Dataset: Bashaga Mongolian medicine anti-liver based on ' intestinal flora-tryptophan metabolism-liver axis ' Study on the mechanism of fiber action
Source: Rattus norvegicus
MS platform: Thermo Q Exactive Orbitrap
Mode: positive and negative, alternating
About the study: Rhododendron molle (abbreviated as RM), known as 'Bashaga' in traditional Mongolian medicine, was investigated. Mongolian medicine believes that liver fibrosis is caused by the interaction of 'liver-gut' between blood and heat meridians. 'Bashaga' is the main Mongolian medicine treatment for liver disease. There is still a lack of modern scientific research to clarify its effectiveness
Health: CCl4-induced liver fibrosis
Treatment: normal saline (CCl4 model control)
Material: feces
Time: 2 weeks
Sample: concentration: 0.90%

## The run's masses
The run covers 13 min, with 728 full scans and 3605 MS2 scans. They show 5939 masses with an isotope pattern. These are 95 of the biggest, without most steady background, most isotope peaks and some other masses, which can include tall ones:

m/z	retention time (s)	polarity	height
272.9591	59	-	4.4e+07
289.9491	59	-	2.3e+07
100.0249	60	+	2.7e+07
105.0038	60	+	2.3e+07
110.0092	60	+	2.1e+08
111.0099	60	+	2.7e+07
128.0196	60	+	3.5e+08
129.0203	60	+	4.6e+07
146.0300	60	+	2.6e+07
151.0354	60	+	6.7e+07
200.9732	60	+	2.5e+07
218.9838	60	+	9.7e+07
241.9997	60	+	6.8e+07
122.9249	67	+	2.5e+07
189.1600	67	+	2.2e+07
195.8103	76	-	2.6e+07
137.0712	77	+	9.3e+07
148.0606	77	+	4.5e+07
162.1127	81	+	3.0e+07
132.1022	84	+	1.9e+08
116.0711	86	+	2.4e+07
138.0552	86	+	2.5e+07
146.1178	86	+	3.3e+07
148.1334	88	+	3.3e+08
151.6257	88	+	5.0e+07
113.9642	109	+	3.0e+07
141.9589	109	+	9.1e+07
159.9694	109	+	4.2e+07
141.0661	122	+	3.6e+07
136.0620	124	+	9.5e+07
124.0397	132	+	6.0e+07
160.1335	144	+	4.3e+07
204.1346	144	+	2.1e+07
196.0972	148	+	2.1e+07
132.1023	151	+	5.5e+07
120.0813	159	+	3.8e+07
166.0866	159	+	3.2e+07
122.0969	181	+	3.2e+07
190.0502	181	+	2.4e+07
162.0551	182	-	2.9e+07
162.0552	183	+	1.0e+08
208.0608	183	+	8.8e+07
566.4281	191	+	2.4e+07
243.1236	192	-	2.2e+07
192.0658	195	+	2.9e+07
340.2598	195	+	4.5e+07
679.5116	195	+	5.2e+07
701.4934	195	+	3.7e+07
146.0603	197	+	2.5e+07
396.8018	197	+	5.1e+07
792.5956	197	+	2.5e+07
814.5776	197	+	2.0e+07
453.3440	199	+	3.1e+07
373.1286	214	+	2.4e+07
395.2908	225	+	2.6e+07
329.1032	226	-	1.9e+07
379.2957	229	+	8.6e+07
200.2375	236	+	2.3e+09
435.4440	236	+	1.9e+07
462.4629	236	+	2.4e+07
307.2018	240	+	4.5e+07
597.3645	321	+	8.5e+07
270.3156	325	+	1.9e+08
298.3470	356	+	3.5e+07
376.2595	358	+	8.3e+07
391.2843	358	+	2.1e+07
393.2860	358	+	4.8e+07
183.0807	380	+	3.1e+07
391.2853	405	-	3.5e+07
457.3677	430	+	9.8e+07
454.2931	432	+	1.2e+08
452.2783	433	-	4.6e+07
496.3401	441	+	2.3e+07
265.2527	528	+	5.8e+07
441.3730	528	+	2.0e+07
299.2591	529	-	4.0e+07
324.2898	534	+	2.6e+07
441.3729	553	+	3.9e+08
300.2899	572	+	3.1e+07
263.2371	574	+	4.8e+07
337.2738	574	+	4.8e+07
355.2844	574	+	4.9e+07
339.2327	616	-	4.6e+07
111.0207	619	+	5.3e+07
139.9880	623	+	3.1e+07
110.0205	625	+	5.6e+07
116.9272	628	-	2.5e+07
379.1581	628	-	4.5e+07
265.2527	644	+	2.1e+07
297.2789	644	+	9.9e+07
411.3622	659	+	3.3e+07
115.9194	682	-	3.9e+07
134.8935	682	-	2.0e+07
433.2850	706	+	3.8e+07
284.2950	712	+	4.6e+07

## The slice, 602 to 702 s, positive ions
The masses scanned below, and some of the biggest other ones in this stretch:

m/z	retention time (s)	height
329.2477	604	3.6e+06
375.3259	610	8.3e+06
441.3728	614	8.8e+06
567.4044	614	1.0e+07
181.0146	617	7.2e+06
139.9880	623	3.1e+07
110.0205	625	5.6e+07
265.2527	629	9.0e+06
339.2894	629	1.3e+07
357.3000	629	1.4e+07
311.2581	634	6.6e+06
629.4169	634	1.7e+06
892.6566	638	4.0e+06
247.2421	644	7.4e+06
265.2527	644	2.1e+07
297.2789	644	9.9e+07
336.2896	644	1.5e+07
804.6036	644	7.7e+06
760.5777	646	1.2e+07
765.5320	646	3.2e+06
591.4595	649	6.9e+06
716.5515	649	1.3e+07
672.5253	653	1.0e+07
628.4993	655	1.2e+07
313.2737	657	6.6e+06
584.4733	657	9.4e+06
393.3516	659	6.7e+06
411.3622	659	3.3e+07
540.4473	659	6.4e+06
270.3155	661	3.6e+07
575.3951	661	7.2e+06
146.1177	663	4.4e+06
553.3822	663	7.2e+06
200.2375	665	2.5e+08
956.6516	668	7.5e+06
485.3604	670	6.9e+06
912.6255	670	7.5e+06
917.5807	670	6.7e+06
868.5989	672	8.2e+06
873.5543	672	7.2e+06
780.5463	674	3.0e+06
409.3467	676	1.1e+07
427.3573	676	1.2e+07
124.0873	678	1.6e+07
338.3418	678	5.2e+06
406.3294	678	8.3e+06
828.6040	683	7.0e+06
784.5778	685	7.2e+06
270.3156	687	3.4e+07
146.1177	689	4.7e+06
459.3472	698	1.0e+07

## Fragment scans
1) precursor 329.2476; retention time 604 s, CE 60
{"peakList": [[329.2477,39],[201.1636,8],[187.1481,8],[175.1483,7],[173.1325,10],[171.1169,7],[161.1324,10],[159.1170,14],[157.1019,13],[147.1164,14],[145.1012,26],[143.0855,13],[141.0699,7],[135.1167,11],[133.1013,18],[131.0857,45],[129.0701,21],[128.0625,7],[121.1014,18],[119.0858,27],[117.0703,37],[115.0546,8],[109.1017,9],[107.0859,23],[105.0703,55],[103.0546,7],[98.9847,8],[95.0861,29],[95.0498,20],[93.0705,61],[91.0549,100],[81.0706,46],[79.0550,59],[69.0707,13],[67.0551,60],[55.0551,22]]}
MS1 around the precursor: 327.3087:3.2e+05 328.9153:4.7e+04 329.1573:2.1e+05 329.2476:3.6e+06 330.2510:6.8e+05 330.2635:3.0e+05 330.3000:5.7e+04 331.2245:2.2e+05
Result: FA 22:6, C22H32O2, [M+H]+ (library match). The chain is known only by its carbons and double bonds.
Peak assignments: 329.2477 C22H33O2+ (precursor) | 187.1481 C14H19+ | 175.1483 C13H19+ | 173.1325 C13H17+ | 171.1169 C13H15+ | 161.1324 C12H17+ | 159.1170 C12H15+ | 157.1019 C12H13+ | 145.1012 C11H13+ | 143.0855 C11H11+ | 135.1167 C10H15+ | 133.1013 C10H13+ | 131.0857 C10H11+ | 129.0701 C10H9+ | 121.1014 C9H13+ | 119.0858 C9H11+ | 117.0703 C9H9+ | 109.1017 C8H13+ | 107.0859 C8H11+ | 105.0703 C8H9+ | 95.0861 C7H11+ | 95.0498 C6H7O+ | 93.0705 C7H9+ | 91.0549 C7H7+ | 81.0706 C6H9+ | 79.0550 C6H7+ | 69.0707 C5H9+ | 67.0551 C5H7+ | 55.0551 C4H7+

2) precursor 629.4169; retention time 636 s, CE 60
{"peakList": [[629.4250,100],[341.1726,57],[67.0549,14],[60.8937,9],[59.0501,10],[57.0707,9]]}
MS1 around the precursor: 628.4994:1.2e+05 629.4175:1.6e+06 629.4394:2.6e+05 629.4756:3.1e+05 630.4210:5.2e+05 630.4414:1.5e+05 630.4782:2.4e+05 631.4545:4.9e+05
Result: Formula candidates: C36H57N2O7+, score 0.55. If C36H57N2O7+: peaks explained: 341.1726 C16H25N2O6+, 67.0549 C5H7+, 59.0501 C3H7O+, 57.0707 C4H9+. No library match.

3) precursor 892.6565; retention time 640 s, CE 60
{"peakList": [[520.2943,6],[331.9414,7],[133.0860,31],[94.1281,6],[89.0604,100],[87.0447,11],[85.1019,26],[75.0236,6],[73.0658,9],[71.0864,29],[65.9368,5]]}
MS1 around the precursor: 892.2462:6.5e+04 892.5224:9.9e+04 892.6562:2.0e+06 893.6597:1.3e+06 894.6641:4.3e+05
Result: C44H94NO16+; most likely C44H90O16 as [M+NH4]+. No structure assigned. Likely class: Organooxygen compounds.
Peak assignments: 133.0860 C6H13O3+ | 89.0604 C4H9O2+ | 87.0447 C4H7O2+ | 85.1019 C6H13+ | 73.0658 C4H9O+ | 71.0864 C5H11+
Ranked candidates for C44H90O16 [M+NH4]+: CCCCCCCCCCCCCCOCCOCCOCCOCCOCCOCCOCCOCCOCCOCCOCCOCCOCCOCCOCCO 0.48 | not listed 0.52

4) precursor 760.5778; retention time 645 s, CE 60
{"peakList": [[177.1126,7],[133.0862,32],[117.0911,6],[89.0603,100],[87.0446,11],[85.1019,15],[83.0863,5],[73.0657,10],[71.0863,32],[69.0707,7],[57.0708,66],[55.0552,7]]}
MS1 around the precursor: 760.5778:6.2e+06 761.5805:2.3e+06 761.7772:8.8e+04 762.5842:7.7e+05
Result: Tentatively CCCCCCCCCCCCCCOCCOCCOCCOCCOCCOCCOCCOCCOCCOCCOCCOCCO or a related isomer (C38H78O13, [M+NH4]+). Likely class: Organooxygen compounds.
Peak assignments: 177.1126 C8H17O4+ | 133.0862 C6H13O3+ | 117.0911 C6H13O2+ | 89.0603 C4H9O2+ | 87.0446 C4H7O2+ | 85.1019 C6H13+ | 83.0863 C6H11+ | 73.0657 C4H9O+ | 71.0863 C5H11+ | 69.0707 C5H9+ | 57.0708 C4H9+ | 55.0552 C4H7+

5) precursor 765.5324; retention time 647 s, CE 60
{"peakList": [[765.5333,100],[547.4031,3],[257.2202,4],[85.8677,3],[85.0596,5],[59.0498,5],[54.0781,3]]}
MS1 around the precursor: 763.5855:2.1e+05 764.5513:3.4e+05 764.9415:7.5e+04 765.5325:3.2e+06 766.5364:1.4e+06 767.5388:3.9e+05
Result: Elutes with scan 4, and together they fit one molecule, C38H78O13, as [M+NH4]+ there and [M+Na]+ here. So this ion is probably C38H78NaO13+.

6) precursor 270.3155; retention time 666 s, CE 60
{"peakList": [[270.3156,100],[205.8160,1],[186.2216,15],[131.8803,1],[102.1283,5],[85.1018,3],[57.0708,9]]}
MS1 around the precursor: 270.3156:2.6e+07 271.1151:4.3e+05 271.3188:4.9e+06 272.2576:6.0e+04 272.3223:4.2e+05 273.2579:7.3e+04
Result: The ion is C18H40N+. Likely class: Organonitrogen compounds.
Peak assignments: 270.3156 C18H40N+ (precursor) | 186.2216 C12H28N+ (loss of C6H12) | 102.1283 C6H16N+ | 85.1018 C6H13+ | 57.0708 C4H9+

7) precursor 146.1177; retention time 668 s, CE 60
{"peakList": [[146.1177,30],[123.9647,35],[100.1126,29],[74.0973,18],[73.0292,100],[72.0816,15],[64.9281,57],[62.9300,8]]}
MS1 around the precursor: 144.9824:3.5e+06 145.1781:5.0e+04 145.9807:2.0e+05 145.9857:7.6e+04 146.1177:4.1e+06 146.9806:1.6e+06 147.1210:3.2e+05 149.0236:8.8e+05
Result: The ion is C7H16NO2+.
Peak assignments: 146.1177 C7H16NO2+ (precursor) | 100.1126 C6H14N+ (loss of CH2O2) | 74.0973 C4H12N+ (loss of C3H4O2) | 73.0292 C3H5O2+ (loss of C4H11N) | 72.0816 C4H10N+ (loss of C3H6O2)

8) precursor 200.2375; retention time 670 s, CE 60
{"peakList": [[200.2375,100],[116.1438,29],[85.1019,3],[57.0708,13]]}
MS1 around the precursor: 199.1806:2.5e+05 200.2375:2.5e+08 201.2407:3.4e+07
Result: The ion is C13H30N+.
Peak assignments: 200.2375 C13H30N+ (precursor) | 116.1438 C7H18N+ (loss of C6H12) | 85.1019 C6H13+ | 57.0708 C4H9+

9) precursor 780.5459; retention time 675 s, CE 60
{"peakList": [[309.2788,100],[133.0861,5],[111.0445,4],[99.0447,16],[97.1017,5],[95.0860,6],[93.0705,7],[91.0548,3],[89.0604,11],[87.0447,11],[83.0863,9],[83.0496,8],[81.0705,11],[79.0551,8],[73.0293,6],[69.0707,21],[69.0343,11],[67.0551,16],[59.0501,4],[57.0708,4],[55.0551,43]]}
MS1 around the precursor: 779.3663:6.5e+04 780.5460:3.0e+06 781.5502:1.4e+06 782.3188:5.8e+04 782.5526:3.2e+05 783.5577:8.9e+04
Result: C40H78NO13+; most likely C40H74O13 as [M+NH4]+. No structure assigned.
Peak assignments: 133.0861 C6H13O3+ | 99.0447 C5H7O2+ | 97.1017 C7H13+ | 95.0860 C7H11+ | 93.0705 C7H9+ | 89.0604 C4H9O2+ | 87.0447 C4H7O2+ | 83.0863 C6H11+ | 83.0496 C5H7O+ | 81.0705 C6H9+ | 79.0551 C6H7+ | 73.0293 C3H5O2+ | 69.0707 C5H9+ | 69.0343 C4H5O+ | 67.0551 C5H7+ | 57.0708 C4H9+ | 55.0551 C4H7+

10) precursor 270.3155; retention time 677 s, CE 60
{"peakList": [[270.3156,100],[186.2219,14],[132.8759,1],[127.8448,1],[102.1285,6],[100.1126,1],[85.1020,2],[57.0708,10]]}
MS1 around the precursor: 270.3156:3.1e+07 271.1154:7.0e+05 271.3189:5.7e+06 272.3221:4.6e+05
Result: The ion is C18H40N+.
Peak assignments: 270.3156 C18H40N+ (precursor) | 186.2219 C12H28N+ (loss of C6H12) | 102.1285 C6H16N+ | 100.1126 C6H14N+ | 85.1020 C6H13+ | 57.0708 C4H9+

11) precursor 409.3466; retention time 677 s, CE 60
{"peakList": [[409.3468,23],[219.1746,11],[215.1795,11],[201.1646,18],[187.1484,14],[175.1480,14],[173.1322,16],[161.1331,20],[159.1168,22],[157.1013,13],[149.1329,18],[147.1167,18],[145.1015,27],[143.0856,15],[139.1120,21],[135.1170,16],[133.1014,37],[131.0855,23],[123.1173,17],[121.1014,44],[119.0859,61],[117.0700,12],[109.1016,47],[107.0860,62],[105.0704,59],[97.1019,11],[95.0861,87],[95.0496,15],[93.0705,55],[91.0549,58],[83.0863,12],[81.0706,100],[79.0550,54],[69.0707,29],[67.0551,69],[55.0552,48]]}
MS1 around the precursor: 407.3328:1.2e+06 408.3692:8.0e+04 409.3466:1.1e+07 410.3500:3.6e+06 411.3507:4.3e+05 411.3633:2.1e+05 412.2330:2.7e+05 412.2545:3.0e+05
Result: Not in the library, but it fragments like ergocalciferol (C=C1CCC(O)CC1=CC=C1CCCC2(C)C1CCC2C(C)C=CC(C)C(C)C) offset by +12.0000 = +C. That gives C29H44O ([M+H]+). The formula is firmer than the structure.
Peak assignments: 409.3468 C29H45O+ (precursor) | 201.1646 C15H21+ | 187.1484 C14H19+ | 161.1331 C12H17+ | 159.1168 C12H15+ | 157.1013 C12H13+ | 149.1329 C11H17+ | 147.1167 C11H15+ | 145.1015 C11H13+ | 143.0856 C11H11+ | 135.1170 C10H15+ | 133.1014 C10H13+ | 131.0855 C10H11+ | 123.1173 C9H15+ | 121.1014 C9H13+ | 119.0859 C9H11+ | 117.0700 C9H9+ | 109.1016 C8H13+ | 107.0860 C8H11+ | 105.0704 C8H9+ | 97.1019 C7H13+ | 95.0861 C7H11+ | 93.0705 C7H9+ | 91.0549 C7H7+ | 83.0863 C6H11+ | 81.0706 C6H9+ | 79.0550 C6H7+ | 69.0707 C5H9+ | 67.0551 C5H7+ | 55.0552 C4H7+

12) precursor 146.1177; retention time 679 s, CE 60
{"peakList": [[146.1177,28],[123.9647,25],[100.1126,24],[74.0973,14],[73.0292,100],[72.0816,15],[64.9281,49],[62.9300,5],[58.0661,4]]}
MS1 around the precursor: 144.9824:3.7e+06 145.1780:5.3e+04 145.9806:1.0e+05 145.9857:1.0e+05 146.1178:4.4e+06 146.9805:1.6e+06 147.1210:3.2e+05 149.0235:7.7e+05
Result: The ion is C7H16NO2+.
Peak assignments: 146.1177 C7H16NO2+ (precursor) | 100.1126 C6H14N+ (loss of CH2O2) | 74.0973 C4H12N+ (loss of C3H4O2) | 73.0292 C3H5O2+ (loss of C4H11N) | 72.0816 C4H10N+ (loss of C3H6O2)

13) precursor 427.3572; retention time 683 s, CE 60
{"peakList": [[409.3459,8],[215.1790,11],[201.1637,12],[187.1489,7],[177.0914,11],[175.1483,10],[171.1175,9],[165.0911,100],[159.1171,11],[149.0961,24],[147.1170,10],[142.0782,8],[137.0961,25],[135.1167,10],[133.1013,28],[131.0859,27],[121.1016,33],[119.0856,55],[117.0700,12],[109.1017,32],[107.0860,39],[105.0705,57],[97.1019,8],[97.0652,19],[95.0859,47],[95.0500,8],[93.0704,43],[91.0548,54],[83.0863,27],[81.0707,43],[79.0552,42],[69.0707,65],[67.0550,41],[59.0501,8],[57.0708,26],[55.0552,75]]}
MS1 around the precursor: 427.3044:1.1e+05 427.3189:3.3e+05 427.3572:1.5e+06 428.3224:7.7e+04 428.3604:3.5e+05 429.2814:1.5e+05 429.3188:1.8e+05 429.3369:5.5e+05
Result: The ion is C29H47O2+.
Peak assignments: 187.1489 C14H19+ | 177.0914 C11H13O2+ | 175.1483 C13H19+ | 171.1175 C13H15+ | 165.0911 C10H13O2+ | 159.1171 C12H15+ | 149.0961 C10H13O+ | 147.1170 C11H15+ | 137.0961 C9H13O+ | 135.1167 C10H15+ | 133.1013 C10H13+ | 131.0859 C10H11+ | 121.1016 C9H13+ | 119.0856 C9H11+ | 117.0700 C9H9+ | 109.1017 C8H13+ | 107.0860 C8H11+ | 105.0705 C8H9+ | 97.1019 C7H13+ | 97.0652 C6H9O+ | 95.0859 C7H11+ | 95.0500 C6H7O+ | 93.0704 C7H9+ | 91.0548 C7H7+ | 83.0863 C6H11+ | 81.0707 C6H9+ | 79.0552 C6H7+ | 69.0707 C5H9+ | 67.0550 C5H7+ | 59.0501 C3H7O+ | 57.0708 C4H9+ | 55.0552 C4H7+

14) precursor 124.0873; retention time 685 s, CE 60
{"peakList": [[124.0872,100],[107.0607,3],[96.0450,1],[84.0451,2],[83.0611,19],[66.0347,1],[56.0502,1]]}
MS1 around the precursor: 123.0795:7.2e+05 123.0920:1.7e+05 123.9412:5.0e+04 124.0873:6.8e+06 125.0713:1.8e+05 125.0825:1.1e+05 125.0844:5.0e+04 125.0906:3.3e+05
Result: The ion is C6H10N3+. Likely class: Diazines.
Peak assignments: 124.0872 C6H10N3+ (precursor) | 107.0607 C6H7N2+ (loss of NH3) | 83.0611 C4H7N2+ (loss of C2H3N) | 66.0347 C4H4N+ (loss of C2H6N2) | 56.0502 C3H6N+ (loss of C3H4N2)

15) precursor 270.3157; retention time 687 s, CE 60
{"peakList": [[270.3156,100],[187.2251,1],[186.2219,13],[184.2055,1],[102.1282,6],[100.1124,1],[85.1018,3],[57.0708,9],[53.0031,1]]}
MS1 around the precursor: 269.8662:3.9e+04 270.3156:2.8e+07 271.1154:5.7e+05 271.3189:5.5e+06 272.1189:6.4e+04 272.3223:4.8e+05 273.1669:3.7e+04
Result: The ion is C18H40N+. Likely class: Organonitrogen compounds.
Peak assignments: 270.3156 C18H40N+ (precursor) | 186.2219 C12H28N+ (loss of C6H12) | 102.1282 C6H16N+ | 100.1124 C6H14N+ | 85.1018 C6H13+ | 57.0708 C4H9+

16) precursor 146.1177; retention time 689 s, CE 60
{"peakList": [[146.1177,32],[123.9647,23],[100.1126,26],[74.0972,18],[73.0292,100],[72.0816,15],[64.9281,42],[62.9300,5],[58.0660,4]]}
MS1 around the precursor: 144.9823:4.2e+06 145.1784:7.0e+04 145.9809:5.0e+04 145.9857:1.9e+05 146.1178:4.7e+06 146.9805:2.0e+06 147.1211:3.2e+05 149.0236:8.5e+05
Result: The ion is C7H16NO2+.
Peak assignments: 146.1177 C7H16NO2+ (precursor) | 100.1126 C6H14N+ (loss of CH2O2) | 74.0972 C4H12N+ (loss of C3H4O2) | 73.0292 C3H5O2+ (loss of C4H11N) | 72.0816 C4H10N+ (loss of C3H6O2) | 58.0660 C3H8N+ (loss of C4H8O2)

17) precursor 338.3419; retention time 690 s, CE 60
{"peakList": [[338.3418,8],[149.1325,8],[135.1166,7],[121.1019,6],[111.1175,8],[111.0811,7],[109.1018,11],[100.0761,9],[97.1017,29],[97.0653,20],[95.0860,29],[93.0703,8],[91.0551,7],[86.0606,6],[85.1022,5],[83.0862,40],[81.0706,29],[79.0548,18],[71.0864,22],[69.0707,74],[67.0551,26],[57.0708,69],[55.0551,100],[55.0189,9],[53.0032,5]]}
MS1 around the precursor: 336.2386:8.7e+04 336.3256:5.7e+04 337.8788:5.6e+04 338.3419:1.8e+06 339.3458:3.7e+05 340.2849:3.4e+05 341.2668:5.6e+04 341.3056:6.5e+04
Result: The ion is C22H44NO+. Likely class: Fatty Acyls.
Peak assignments: 338.3418 C22H44NO+ (precursor) | 149.1325 C11H17+ | 135.1166 C10H15+ | 121.1019 C9H13+ | 111.1175 C8H15+ | 111.0811 C7H11O+ | 109.1018 C8H13+ | 100.0761 C5H10NO+ | 97.1017 C7H13+ | 97.0653 C6H9O+ | 95.0860 C7H11+ | 93.0703 C7H9+ | 91.0551 C7H7+ | 86.0606 C4H8NO+ | 85.1022 C6H13+ | 83.0862 C6H11+ | 81.0706 C6H9+ | 79.0548 C6H7+ | 71.0864 C5H11+ | 69.0707 C5H9+ | 67.0551 C5H7+ | 57.0708 C4H9+ | 55.0551 C4H7+ | 55.0189 C3H3O+ | 53.0032 C3HO+

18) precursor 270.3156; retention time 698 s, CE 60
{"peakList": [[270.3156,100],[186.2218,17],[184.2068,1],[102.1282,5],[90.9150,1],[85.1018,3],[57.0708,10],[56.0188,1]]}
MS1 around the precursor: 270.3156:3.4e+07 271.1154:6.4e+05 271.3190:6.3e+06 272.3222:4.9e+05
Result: The ion is C18H40N+. Likely class: Organonitrogen compounds.
Peak assignments: 270.3156 C18H40N+ (precursor) | 186.2218 C12H28N+ (loss of C6H12) | 184.2068 C12H26N+ (loss of C6H14) | 102.1282 C6H16N+ | 85.1018 C6H13+ | 57.0708 C4H9+

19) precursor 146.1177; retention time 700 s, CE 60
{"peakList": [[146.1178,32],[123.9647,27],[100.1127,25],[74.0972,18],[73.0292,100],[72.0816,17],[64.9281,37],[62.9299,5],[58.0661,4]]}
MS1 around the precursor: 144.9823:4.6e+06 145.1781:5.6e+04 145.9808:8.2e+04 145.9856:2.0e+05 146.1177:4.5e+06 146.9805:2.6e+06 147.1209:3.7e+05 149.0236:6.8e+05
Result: The ion is C7H16NO2+.
Peak assignments: 146.1178 C7H16NO2+ (precursor) | 100.1127 C6H14N+ (loss of CH2O2) | 74.0972 C4H12N+ (loss of C3H4O2) | 73.0292 C3H5O2+ (loss of C4H11N) | 72.0816 C4H10N+ (loss of C3H6O2)

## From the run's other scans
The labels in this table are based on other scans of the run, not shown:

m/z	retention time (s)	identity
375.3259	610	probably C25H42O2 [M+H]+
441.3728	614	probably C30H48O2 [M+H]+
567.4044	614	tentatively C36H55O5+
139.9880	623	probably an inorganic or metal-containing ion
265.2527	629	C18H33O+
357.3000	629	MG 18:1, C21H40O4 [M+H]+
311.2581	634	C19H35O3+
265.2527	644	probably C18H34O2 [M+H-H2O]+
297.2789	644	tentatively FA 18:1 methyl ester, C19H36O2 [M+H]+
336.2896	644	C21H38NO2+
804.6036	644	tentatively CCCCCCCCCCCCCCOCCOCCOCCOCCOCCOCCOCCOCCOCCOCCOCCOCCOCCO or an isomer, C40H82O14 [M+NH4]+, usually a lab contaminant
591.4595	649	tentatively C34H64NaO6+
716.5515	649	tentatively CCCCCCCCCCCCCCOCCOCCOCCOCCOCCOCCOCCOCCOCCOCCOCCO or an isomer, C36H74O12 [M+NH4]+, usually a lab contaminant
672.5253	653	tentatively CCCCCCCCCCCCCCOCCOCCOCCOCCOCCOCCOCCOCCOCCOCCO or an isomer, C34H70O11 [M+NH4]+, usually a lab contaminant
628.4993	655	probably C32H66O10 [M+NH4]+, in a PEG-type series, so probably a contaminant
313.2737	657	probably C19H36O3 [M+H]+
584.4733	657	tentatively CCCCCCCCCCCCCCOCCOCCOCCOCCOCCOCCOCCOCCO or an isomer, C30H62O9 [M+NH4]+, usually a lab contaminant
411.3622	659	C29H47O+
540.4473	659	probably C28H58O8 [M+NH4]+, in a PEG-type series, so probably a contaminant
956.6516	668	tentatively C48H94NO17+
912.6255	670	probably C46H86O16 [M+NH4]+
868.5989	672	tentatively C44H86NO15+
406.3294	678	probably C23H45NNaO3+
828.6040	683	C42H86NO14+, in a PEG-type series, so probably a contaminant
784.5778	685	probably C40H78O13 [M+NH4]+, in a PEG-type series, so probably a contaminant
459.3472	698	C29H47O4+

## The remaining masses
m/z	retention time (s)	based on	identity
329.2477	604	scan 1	putatively FA 22:6, C22H32O2 [M+H]+
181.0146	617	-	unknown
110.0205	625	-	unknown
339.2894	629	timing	probably [M+H-H2O]+ of the molecule that gives 357.3000 (MG 18:1)
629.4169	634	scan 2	unknown
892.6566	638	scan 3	probably C44H90O16 [M+NH4]+, in a PEG-type series, so probably a contaminant
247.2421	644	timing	probably [M+H-2H2O]+ of the molecule that gives 265.2527 (C18H34O2)
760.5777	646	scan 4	tentatively CCCCCCCCCCCCCCOCCOCCOCCOCCOCCOCCOCCOCCOCCOCCOCCOCCO or an isomer, C38H78O13 [M+NH4]+, usually a lab contaminant
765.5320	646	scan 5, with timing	probably [M+Na]+ of the molecule that gives 760.5777 (C38H78O13), usually a lab contaminant
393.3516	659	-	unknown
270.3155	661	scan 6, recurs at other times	C18H40N+ (perhaps background, or a peak's tail)
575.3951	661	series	likely an ethoxylated polymer, one of a series with steps of C2H4O
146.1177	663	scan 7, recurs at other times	C7H16NO2+ (perhaps background, or a peak's tail)
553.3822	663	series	likely an ethoxylated polymer, one of a series with steps of C2H4O
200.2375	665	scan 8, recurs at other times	C13H30N+ (perhaps background, or a peak's tail)
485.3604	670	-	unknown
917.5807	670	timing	probably [M+Na]+ of the molecule that gives 912.6255 (C46H86O16)
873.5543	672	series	likely an ethoxylated polymer, one of a series with steps of C2H4O
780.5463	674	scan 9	probably C40H74O13 [M+NH4]+
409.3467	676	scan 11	probably C29H44O [M+H]+
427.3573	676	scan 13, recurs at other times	C29H47O2+ (perhaps background, or a peak's tail)
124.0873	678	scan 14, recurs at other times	C6H10N3+ (perhaps background, or a peak's tail)
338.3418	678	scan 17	C22H44NO+
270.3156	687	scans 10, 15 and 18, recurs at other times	C18H40N+ (perhaps background, or a peak's tail)
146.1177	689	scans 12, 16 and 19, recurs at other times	C7H16NO2+ (perhaps background, or a peak's tail)

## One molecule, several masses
- At 629 s, 2 masses probably come from one molecule, MG 18:1 (C21H40O4): 357.3000 [M+H]+ and 339.2894 [M+H-H2O]+.
- At 644 s, 2 masses probably come from one molecule, C18H34O2: 265.2527 [M+H-H2O]+ and 247.2421 [M+H-2H2O]+.
- At 646 s, 2 masses probably come from one molecule, tentatively CCCCCCCCCCCCCCOCCOCCOCCOCCOCCOCCOCCOCCOCCOCCOCCOCCO or an isomer (C38H78O13), usually a lab contaminant: 760.5777 [M+NH4]+ and 765.5320 [M+Na]+.
- At 670 s, 2 masses probably come from one molecule, C46H86O16: 912.6255 [M+NH4]+ and 917.5807 [M+Na]+.